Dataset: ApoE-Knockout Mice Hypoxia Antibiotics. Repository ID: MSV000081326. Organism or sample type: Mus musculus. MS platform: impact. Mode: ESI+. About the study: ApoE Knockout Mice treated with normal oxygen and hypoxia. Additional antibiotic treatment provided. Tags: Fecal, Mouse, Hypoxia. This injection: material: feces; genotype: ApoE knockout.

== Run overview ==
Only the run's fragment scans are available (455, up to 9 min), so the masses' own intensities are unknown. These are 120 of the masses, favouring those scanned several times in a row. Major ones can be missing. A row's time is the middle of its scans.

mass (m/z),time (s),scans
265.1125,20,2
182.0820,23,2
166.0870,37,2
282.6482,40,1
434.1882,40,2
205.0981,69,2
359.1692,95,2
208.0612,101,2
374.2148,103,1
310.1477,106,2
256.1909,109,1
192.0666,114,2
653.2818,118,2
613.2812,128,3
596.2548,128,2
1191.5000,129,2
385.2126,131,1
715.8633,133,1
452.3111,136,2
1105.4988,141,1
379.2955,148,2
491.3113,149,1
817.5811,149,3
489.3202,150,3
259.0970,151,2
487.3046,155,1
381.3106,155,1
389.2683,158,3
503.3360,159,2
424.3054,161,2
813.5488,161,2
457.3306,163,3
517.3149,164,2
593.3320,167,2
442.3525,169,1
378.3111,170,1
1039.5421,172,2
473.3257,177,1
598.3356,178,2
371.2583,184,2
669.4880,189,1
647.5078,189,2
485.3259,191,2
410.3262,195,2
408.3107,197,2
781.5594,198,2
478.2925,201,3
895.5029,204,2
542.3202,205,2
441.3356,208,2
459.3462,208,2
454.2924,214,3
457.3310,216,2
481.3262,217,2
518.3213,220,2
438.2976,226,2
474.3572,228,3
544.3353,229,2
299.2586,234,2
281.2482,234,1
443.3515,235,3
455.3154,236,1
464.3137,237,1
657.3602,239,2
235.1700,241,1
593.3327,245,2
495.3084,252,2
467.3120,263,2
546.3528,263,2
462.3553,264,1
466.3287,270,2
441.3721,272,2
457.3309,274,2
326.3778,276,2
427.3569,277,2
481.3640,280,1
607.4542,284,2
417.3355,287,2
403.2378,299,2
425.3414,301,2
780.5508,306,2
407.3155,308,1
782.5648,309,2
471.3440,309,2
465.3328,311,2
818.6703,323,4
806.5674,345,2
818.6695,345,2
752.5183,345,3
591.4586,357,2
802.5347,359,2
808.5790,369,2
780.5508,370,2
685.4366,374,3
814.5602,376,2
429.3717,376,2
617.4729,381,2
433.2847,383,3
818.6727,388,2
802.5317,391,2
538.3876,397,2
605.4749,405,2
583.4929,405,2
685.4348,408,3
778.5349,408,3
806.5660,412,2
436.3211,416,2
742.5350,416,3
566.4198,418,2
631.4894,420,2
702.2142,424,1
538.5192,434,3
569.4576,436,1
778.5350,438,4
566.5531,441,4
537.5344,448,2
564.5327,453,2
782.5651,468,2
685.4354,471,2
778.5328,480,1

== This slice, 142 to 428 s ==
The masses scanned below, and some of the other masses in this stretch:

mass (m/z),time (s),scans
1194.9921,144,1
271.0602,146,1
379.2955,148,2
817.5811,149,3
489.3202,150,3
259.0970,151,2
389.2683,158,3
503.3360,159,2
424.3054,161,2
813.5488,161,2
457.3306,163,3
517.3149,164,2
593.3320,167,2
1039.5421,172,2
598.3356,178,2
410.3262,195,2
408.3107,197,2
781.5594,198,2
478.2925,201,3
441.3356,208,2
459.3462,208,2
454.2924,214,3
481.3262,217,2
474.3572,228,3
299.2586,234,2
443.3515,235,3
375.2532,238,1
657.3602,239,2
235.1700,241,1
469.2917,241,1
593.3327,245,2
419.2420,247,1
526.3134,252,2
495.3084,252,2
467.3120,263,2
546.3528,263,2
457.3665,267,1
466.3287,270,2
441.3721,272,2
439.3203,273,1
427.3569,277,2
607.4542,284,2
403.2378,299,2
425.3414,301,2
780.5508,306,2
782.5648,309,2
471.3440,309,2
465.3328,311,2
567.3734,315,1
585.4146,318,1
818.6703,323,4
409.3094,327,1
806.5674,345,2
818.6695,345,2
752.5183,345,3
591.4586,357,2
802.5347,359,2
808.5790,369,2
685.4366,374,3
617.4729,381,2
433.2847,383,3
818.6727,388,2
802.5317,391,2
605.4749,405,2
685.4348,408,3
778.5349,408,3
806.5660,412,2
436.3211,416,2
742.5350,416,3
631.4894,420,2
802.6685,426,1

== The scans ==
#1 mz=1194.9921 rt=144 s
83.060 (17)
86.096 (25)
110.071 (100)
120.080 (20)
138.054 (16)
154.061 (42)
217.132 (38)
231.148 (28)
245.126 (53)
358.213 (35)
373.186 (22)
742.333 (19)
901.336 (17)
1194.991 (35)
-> Fragments with one fitting formula: 120.080 C8H10N+, 110.071 C5H8N3+, 86.096 C5H12N+, 83.060 C4H7N2+. Often a marker: 120.080 (phenylalanine immonium), 110.071 (histidine immonium), 86.096 (leucine or isoleucine immonium); isomers are possible.

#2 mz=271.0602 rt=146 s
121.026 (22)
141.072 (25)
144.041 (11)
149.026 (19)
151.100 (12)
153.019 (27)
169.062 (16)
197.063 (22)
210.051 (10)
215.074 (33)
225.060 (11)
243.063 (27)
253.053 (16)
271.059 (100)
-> Composition C15H11O5+; not identified further.

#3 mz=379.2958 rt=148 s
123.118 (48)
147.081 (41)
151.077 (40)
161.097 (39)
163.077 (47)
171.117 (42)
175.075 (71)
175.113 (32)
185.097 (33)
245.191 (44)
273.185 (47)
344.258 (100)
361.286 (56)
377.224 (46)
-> Precursor loses H2O to 361.286, H2O + NH3 to 344.258. Fragments with one fitting formula: 171.117 C13H15+. Ranked ion formulas (unconfirmed): C22H39N2O3+ 0.50.

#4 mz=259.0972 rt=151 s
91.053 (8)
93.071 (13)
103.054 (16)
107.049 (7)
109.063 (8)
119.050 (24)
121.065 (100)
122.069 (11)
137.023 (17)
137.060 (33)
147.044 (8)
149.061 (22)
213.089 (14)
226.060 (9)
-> [M+H]+ of C15H14O4; a weak lead is O-Desmethylangolensin, CC(C(=O)c1ccc(O)cc1O)c1ccc(O)cc1 or something close to it. A better scan would help confirm this.
Fragment ions: m/z 149.061 C9H9O2+; m/z 147.044 C9H7O2+; m/z 137.060 C8H9O2+; m/z 137.023 C7H5O3+; m/z 121.065 C8H9O+; m/z 119.050 C8H7O+; m/z 107.049 C7H7O+; m/z 103.054 C8H7+; m/z 93.071 C7H9+
Possible structures for C15H14O4 [M+H]+ (probability): O-Desmethylangolensin, CC(C(=O)c1ccc(O)cc1O)c1ccc(O)cc1, p=42%; Ononetin, COc1ccc(CC(=O)c2ccc(O)cc2O)cc1, p=3%; not listed, p=55%

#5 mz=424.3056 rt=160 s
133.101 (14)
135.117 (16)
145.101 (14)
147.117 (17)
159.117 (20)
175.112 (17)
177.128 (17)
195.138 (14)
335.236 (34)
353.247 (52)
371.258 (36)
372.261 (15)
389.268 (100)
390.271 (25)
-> C24H42NO5+; most likely C24H38O5 as [M+NH4]+. No structure assigned. Class: Steroids and steroid derivatives.
Fragment ions: m/z 389.268 C24H37O4+ (loss of H2O + NH3); m/z 371.258 C24H35O3+ (loss of 2 H2O + NH3); m/z 353.247 C24H33O2+; m/z 335.236 C24H31O+; m/z 195.138 C12H19O2+; m/z 177.128 C12H17O+; m/z 175.112 C12H15O+; m/z 159.117 C12H15+; m/z 147.117 C11H15+; m/z 145.101 C11H13+; m/z 135.117 C10H15+; m/z 133.101 C10H13+
Possible structures for C24H38O5 [M+NH4]+ (probability): CC(CCC(=O)O)C1CCC2C3C(O)C(=O)C4CC(O)CCC4(C)C3CCC12C, p=15%; CC(CCC(=O)O)C1CCC2C3OC(=O)CC4CC(O)CCC4(C)C3CCC12C, p=4%; 2beta,3beta-Dihydroxy-6-oxo-5alpha-cholan-24-oic Acid, CC(CCC(=O)O)C1CCC2C3CC(=O)C4CC(O)C(O)CC4(C)C3CCC12C, p=4%; not listed, p=77%

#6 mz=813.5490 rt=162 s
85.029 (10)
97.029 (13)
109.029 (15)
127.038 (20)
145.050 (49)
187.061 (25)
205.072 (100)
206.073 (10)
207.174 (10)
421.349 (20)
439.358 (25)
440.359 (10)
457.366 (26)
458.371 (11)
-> Appears at about the same time as scan 5, and the two masses fit one molecule, C24H38O5, as [M+NH4]+ there and [2M+H]+ here. That would make the ion C48H77O10+.
Fragment ions: m/z 457.366 C30H49O3+; m/z 439.358 C30H47O2+; m/z 421.349 C30H45O+; m/z 207.174 C14H23O+; m/z 205.072 C8H13O6+; m/z 187.061 C8H11O5+; m/z 145.050 C6H9O4+; m/z 109.029 C6H5O2+; m/z 97.029 C5H5O2+; m/z 85.029 C4H5O2+

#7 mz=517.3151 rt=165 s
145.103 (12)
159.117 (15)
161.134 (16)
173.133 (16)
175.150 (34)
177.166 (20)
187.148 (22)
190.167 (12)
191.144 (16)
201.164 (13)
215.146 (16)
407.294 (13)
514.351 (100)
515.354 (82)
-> Composition C30H45O7+; not identified further. A better scan would help confirm this. Much of the strong signal is not assigned to this ion.

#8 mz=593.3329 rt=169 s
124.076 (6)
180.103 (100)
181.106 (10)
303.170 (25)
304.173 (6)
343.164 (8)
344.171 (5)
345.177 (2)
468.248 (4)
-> [M+H]+ of C33H44N4O6; best candidate, uncertain: Urobilinogen, CCC1=C(C)C(Cc2[nH]c(Cc3[nH]c(CC4NC(=O)C(C)=C4CC)c(C)c3CCC(=O)O)c(CCC(=O)O)c2C)NC1=O. Class: Tetrapyrroles and derivatives.
Fragment ions: m/z 343.164 C19H23N2O4+; m/z 303.170 C17H23N2O3+; m/z 180.103 C10H14NO2+; m/z 124.076 C7H10NO+
Possible structures for C33H44N4O6 [M+H]+ (probability): Urobilinogen, CCC1=C(C)C(Cc2[nH]c(Cc3[nH]c(CC4NC(=O)C(C)=C4CC)c(C)c3CCC(=O)O)c(CCC(=O)O)c2C)NC1=O, p=65%; CCC1=C(C)C(Cc2[nH]c(Cc3[nH]c(CC4NC(=O)C(CC)=C4C)c(C)c3CCC(=O)O)c(CCC(=O)O)c2C)NC1=O, p=6%; not listed, p=29%

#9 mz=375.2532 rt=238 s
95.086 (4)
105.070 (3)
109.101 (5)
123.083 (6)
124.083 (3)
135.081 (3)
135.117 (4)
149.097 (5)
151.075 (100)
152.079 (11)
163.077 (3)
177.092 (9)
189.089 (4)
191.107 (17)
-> [M+H]+ of C23H34O4; best candidate, uncertain: CC(=CCCC1(C)CCc2cc(O)c(C)c(C)c2O1)CCCC(C)C(=O)O.
Fragment ions: m/z 191.107 C12H15O2+; m/z 151.075 C9H11O2+; m/z 149.097 C10H13O+; m/z 109.101 C8H13+
Possible structures for C23H34O4 [M+H]+ (probability): CC(=CCCC1(C)CCc2cc(O)c(C)c(C)c2O1)CCCC(C)C(=O)O, p=58%; not listed, p=42%

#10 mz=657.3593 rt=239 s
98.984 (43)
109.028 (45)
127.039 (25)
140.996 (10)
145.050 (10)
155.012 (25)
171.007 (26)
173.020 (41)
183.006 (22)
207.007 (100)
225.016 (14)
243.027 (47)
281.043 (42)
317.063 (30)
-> No annotation.

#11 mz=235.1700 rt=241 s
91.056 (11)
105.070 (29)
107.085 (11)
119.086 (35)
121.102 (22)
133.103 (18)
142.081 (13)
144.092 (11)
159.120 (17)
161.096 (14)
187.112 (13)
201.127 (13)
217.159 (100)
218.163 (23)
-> C15H23O2+; most likely C15H22O2 as [M+H]+. No structure assigned.
Fragment ions: m/z 217.159 C15H21O+ (loss of H2O); m/z 201.127 C14H17O+; m/z 187.112 C13H15O+; m/z 161.096 C11H13O+ (loss of C4H10O); m/z 121.102 C9H13+; m/z 119.086 C9H11+; m/z 107.085 C8H11+; m/z 105.070 C8H9+

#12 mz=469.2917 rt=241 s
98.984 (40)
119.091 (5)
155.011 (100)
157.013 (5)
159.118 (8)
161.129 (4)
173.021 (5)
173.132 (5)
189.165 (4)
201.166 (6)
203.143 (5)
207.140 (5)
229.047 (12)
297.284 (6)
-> Ion formula probably C27H42NaO5+. A better scan would help confirm this.
Fragment ions: m/z 229.047 C11H10NaO4+; m/z 203.143 C14H19O+; m/z 173.132 C13H17+; m/z 173.021 C8H6NaO3+; m/z 157.013 C6H5O5+

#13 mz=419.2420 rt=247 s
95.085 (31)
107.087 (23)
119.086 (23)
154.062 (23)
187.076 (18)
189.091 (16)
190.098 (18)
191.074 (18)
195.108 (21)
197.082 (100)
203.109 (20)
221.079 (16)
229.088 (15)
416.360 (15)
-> C24H35O6+; most likely C24H34O6 as [M+H]+. No structure assigned.
Fragment ions: m/z 197.082 C10H13O4+; m/z 190.098 C12H14O2+•; m/z 189.091 C12H13O2+; m/z 187.076 C12H11O2+; m/z 154.062 C8H10O3+•; m/z 119.086 C9H11+; m/z 107.087 C8H11+; m/z 95.085 C7H11+
Possible structures for C24H34O6 [M+H]+ (probability): CJ-13, COc1cc(OC)c2c(c1)C(CCCCCCC1CCC3(CCC(C)O3)O1)OC2=O, p=39%; COc1cc(OC)c2c(c1)C(CCCCCC1CCCC3(CCC(C)O3)O1)OC2=O, p=6%; not listed, p=55%

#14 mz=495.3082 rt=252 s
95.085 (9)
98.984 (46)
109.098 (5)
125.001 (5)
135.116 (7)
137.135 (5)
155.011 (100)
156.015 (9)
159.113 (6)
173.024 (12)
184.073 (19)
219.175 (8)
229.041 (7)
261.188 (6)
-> Composition C24H48O8P+; not identified further. Class: Glycerophospholipids.
Fragment ions: m/z 219.175 C15H23O+; m/z 155.011 C3H8O5P+; m/z 125.001 C2H6O4P+; m/z 98.984 H4O4P+; m/z 95.085 C7H11+

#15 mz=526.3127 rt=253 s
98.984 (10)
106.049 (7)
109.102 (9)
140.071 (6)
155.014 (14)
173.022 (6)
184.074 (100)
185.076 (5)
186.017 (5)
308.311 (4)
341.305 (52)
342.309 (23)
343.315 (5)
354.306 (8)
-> Tentatively the lipid LPS 18:0 (C24H48NO9P, [M+H]+).
Fragment ions: m/z 341.305 C21H41O3+; m/z 186.017 C3H9NO6P+; m/z 184.074 C5H15NO4P+; m/z 140.071 C7H10NO2+; m/z 109.102 C8H13+; m/z 106.049 C3H8NO3+; m/z 98.984 H4O4P+

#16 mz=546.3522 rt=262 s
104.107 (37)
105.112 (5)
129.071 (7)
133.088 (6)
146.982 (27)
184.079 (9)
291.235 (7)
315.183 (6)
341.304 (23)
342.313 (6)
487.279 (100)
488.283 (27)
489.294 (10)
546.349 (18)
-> Tentatively the lipid LPC 18:0 (C26H54NO7P, [M+Na]+).
Fragment ions: m/z 546.349 precursor; m/z 489.294 C23H47NaO7P+ (loss of C3H7N); m/z 487.279 C23H45NaO7P+ (loss of C3H9N); m/z 341.304 C21H41O3+; m/z 146.982 C2H5NaO4P+; m/z 129.071 C10H9+; m/z 104.107 C5H14NO+

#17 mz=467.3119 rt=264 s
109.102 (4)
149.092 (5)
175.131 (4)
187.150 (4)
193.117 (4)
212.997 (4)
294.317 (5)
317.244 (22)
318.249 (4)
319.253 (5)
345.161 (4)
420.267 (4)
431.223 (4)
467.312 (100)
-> Composition C28H44NaO4+; not identified further. Another ion of the same compound would help confirm this.

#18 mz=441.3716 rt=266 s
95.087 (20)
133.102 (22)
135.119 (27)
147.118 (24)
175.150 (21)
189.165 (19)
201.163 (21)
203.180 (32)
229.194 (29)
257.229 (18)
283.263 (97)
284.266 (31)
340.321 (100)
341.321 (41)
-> Composition C30H49O2+; not identified further.

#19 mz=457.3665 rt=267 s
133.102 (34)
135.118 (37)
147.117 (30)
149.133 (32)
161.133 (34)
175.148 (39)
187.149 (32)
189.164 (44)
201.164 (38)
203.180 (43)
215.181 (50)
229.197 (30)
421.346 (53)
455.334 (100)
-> C30H49O3+; most likely C30H48O3 as [M+H]+. No structure assigned.
Fragment ions: m/z 421.346 C30H45O+ (loss of 2 H2O); m/z 215.181 C16H23+; m/z 203.180 C15H23+; m/z 201.164 C15H21+; m/z 189.164 C14H21+; m/z 187.149 C14H19+; m/z 175.148 C13H19+; m/z 161.133 C12H17+; m/z 149.133 C11H17+; m/z 147.117 C11H15+; m/z 133.102 C10H13+
Possible structures for C30H48O3 [M+H]+ (probability): Soyasapogenol E, CC1(C)CC(=O)C2(C)CCC3(C)C(=CCC4C5(C)CCC(O)C(C)(CO)C5CCC43C)C2C1, p=4%; CC1CCC2(OC=O)CCC3(C)C(=CCC4C5(C)CCC(O)C(C)(C)C5CCC43C)C2C1C, p=4%; 16-Deoxysaikogenin F, CC1(C)CCC23CCC4(C)C5(C)CCC6C(C)(CO)C(O)CCC6(C)C5C=CC4(OC2)C3C1, p=3%; not listed, p=89%

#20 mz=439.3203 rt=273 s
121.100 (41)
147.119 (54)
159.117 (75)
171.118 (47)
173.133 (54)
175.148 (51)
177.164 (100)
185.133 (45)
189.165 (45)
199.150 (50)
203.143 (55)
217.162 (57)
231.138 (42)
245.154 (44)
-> Ion formula probably C29H43O3+.
Fragment ions: m/z 245.154 C16H21O2+; m/z 231.138 C15H19O2+; m/z 203.143 C14H19O+; m/z 185.133 C14H17+; m/z 177.164 C13H21+; m/z 175.148 C13H19+; m/z 173.133 C13H17+; m/z 171.118 C13H15+; m/z 159.117 C12H15+

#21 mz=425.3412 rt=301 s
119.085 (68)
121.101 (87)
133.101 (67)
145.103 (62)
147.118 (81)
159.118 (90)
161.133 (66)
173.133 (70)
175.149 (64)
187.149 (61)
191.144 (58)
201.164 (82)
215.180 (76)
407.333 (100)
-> Composition C29H45O2+; not identified further.
Fragment ions: m/z 407.333 C29H43O+ (loss of H2O); m/z 215.180 C16H23+; m/z 201.164 C15H21+; m/z 191.144 C13H19O+; m/z 187.149 C14H19+; m/z 175.149 C13H19+; m/z 173.133 C13H17+; m/z 161.133 C12H17+; m/z 159.118 C12H15+; m/z 147.118 C11H15+; m/z 133.101 C10H13+; m/z 121.101 C9H13+

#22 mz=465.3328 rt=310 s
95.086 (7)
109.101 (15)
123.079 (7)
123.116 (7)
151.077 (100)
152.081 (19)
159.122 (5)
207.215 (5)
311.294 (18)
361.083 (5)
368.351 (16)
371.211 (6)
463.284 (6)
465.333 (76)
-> Composition C29H46NaO3+; not identified further. Another ion of the same compound would help confirm this.
Fragment ions: m/z 465.333 precursor; m/z 311.294 C20H39O2+; m/z 151.077 C9H11O2+; m/z 123.116 C9H15+; m/z 123.079 C6H12NaO+; m/z 109.101 C8H13+; m/z 95.086 C7H11+

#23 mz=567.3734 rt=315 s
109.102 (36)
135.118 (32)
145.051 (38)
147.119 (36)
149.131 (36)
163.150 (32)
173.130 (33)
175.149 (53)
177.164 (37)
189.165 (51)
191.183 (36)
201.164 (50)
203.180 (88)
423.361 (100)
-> Fragments with one fitting formula: 135.118 C10H15+, 109.102 C8H13+.

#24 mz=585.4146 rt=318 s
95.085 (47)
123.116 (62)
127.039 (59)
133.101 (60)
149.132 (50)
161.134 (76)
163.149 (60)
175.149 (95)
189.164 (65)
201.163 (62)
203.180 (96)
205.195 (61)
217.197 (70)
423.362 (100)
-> Ion formula probably C36H57O6+. Another ion of the same compound would help confirm this.
Fragment ions: m/z 423.362 C30H47O+; m/z 217.197 C16H25+; m/z 205.195 C15H25+; m/z 203.180 C15H23+; m/z 201.163 C15H21+; m/z 189.164 C14H21+; m/z 175.149 C13H19+; m/z 163.149 C12H19+; m/z 161.134 C12H17+; m/z 149.132 C11H17+; m/z 133.101 C10H13+; m/z 127.039 C6H7O3+; m/z 95.085 C7H11+

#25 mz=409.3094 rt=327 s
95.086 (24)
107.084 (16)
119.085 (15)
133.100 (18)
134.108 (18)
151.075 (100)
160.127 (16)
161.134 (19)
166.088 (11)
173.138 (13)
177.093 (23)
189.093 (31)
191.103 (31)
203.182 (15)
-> Ion formula probably C28H41O2+.

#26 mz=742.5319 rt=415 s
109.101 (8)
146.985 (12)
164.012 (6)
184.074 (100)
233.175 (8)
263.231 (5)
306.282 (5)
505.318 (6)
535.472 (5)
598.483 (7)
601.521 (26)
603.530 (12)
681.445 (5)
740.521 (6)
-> Ion formula probably C41H77NO8P+. A better scan would help confirm this.
Fragment ions: m/z 601.521 C39H69O4+; m/z 535.472 C34H63O4+; m/z 233.175 C12H25O4+; m/z 184.074 C5H15NO4P+; m/z 146.985 C4H4O4P+; m/z 109.101 C8H13+

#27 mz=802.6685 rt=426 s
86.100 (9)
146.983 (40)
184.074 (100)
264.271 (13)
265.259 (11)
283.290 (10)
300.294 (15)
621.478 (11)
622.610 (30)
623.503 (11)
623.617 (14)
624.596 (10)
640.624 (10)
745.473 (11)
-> C46H93NO7P+; most likely C46H92NO7P as [M+H]+. No structure assigned.
Fragment ions: m/z 640.624 C40H82NO4+; m/z 624.596 C39H78NO4+; m/z 623.503 C34H72O7P+; m/z 622.610 C40H80NO3+; m/z 184.074 C5H15NO4P+; m/z 146.983 C4H4O4P+

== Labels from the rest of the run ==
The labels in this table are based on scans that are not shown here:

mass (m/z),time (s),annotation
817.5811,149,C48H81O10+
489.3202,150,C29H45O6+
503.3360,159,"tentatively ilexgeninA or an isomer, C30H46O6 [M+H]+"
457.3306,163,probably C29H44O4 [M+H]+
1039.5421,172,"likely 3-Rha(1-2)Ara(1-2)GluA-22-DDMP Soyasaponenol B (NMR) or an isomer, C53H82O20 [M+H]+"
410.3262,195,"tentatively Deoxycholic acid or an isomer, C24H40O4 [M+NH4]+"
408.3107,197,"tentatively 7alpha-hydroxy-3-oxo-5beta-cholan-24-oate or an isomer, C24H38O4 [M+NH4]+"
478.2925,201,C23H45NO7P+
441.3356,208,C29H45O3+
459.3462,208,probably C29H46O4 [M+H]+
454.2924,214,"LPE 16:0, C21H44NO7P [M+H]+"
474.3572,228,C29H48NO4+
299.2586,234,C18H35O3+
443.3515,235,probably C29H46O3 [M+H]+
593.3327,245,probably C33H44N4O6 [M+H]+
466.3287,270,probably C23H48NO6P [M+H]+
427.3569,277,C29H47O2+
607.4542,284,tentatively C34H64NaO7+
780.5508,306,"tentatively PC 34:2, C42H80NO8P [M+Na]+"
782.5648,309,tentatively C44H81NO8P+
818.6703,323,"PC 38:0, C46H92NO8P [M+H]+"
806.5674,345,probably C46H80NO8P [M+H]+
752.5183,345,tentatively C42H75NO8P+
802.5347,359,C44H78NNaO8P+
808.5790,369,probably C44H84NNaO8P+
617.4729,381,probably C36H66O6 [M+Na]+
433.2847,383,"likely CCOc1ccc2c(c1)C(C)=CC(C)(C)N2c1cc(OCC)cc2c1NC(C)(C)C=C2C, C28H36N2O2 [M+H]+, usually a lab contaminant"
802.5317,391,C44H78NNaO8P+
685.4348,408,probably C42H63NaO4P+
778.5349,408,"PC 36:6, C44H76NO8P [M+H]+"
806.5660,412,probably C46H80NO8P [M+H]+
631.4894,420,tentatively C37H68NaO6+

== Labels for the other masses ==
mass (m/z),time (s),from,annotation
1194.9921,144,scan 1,unknown
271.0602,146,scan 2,probably C15H11O5+
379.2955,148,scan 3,unknown
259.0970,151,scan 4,"tentatively O-Desmethylangolensin or an isomer, C15H14O4 [M+H]+"
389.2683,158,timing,probably [M+H-H2O]+ of the molecule that gives 424.3054 (C24H38O5)
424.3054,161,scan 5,probably C24H38O5 [M+NH4]+
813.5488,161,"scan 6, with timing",probably [2M+H]+ of the molecule that gives 424.3054 (C24H38O5)
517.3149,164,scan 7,probably C30H45O7+ (the spectrum may be mixed)
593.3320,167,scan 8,"tentatively Urobilinogen, C33H44N4O6 [M+H]+"
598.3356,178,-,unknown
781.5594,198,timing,probably [2M+H]+ of the molecule that gives 408.3107 (tentatively 7alpha-hydroxy-3-oxo-5beta-cholan-24-oate or an isomer)
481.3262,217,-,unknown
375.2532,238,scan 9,"tentatively CC(=CCCC1(C)CCc2cc(O)c(C)c(C)c2O1)CCCC(C)C(=O)O, C23H34O4 [M+H]+"
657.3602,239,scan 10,unknown
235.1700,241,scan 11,probably C15H22O2 [M+H]+
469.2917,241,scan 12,tentatively C27H42NaO5+
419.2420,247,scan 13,probably C24H34O6 [M+H]+
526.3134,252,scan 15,"tentatively LPS 18:0, C24H48NO9P [M+H]+"
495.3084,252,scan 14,C24H48O8P+
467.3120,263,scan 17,probably C28H44NaO4+
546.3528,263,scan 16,"tentatively LPC 18:0, C26H54NO7P [M+Na]+"
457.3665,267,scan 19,probably C30H48O3 [M+H]+
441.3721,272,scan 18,probably C30H49O2+
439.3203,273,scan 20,tentatively C29H43O3+
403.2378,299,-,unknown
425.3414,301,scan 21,C29H45O2+
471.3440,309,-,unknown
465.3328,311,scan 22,probably C29H46NaO3+
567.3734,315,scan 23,unknown
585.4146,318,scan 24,tentatively C36H57O6+
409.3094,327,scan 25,tentatively C28H41O2+
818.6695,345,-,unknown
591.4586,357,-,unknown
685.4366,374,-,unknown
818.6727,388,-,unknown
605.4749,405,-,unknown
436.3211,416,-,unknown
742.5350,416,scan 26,tentatively C41H77NO8P+
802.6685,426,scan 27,probably C46H92NO7P [M+H]+

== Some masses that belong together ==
- At 161 s, 3 masses probably come from one molecule, C24H38O5: 424.3054 [M+NH4]+, 389.2683 [M+H-H2O]+ and 813.5488 [2M+H]+.
- At 197 s, 2 masses probably come from one molecule, tentatively 7alpha-hydroxy-3-oxo-5beta-cholan-24-oate or an isomer (C24H38O4): 408.3107 [M+NH4]+ and 781.5594 [2M+H]+.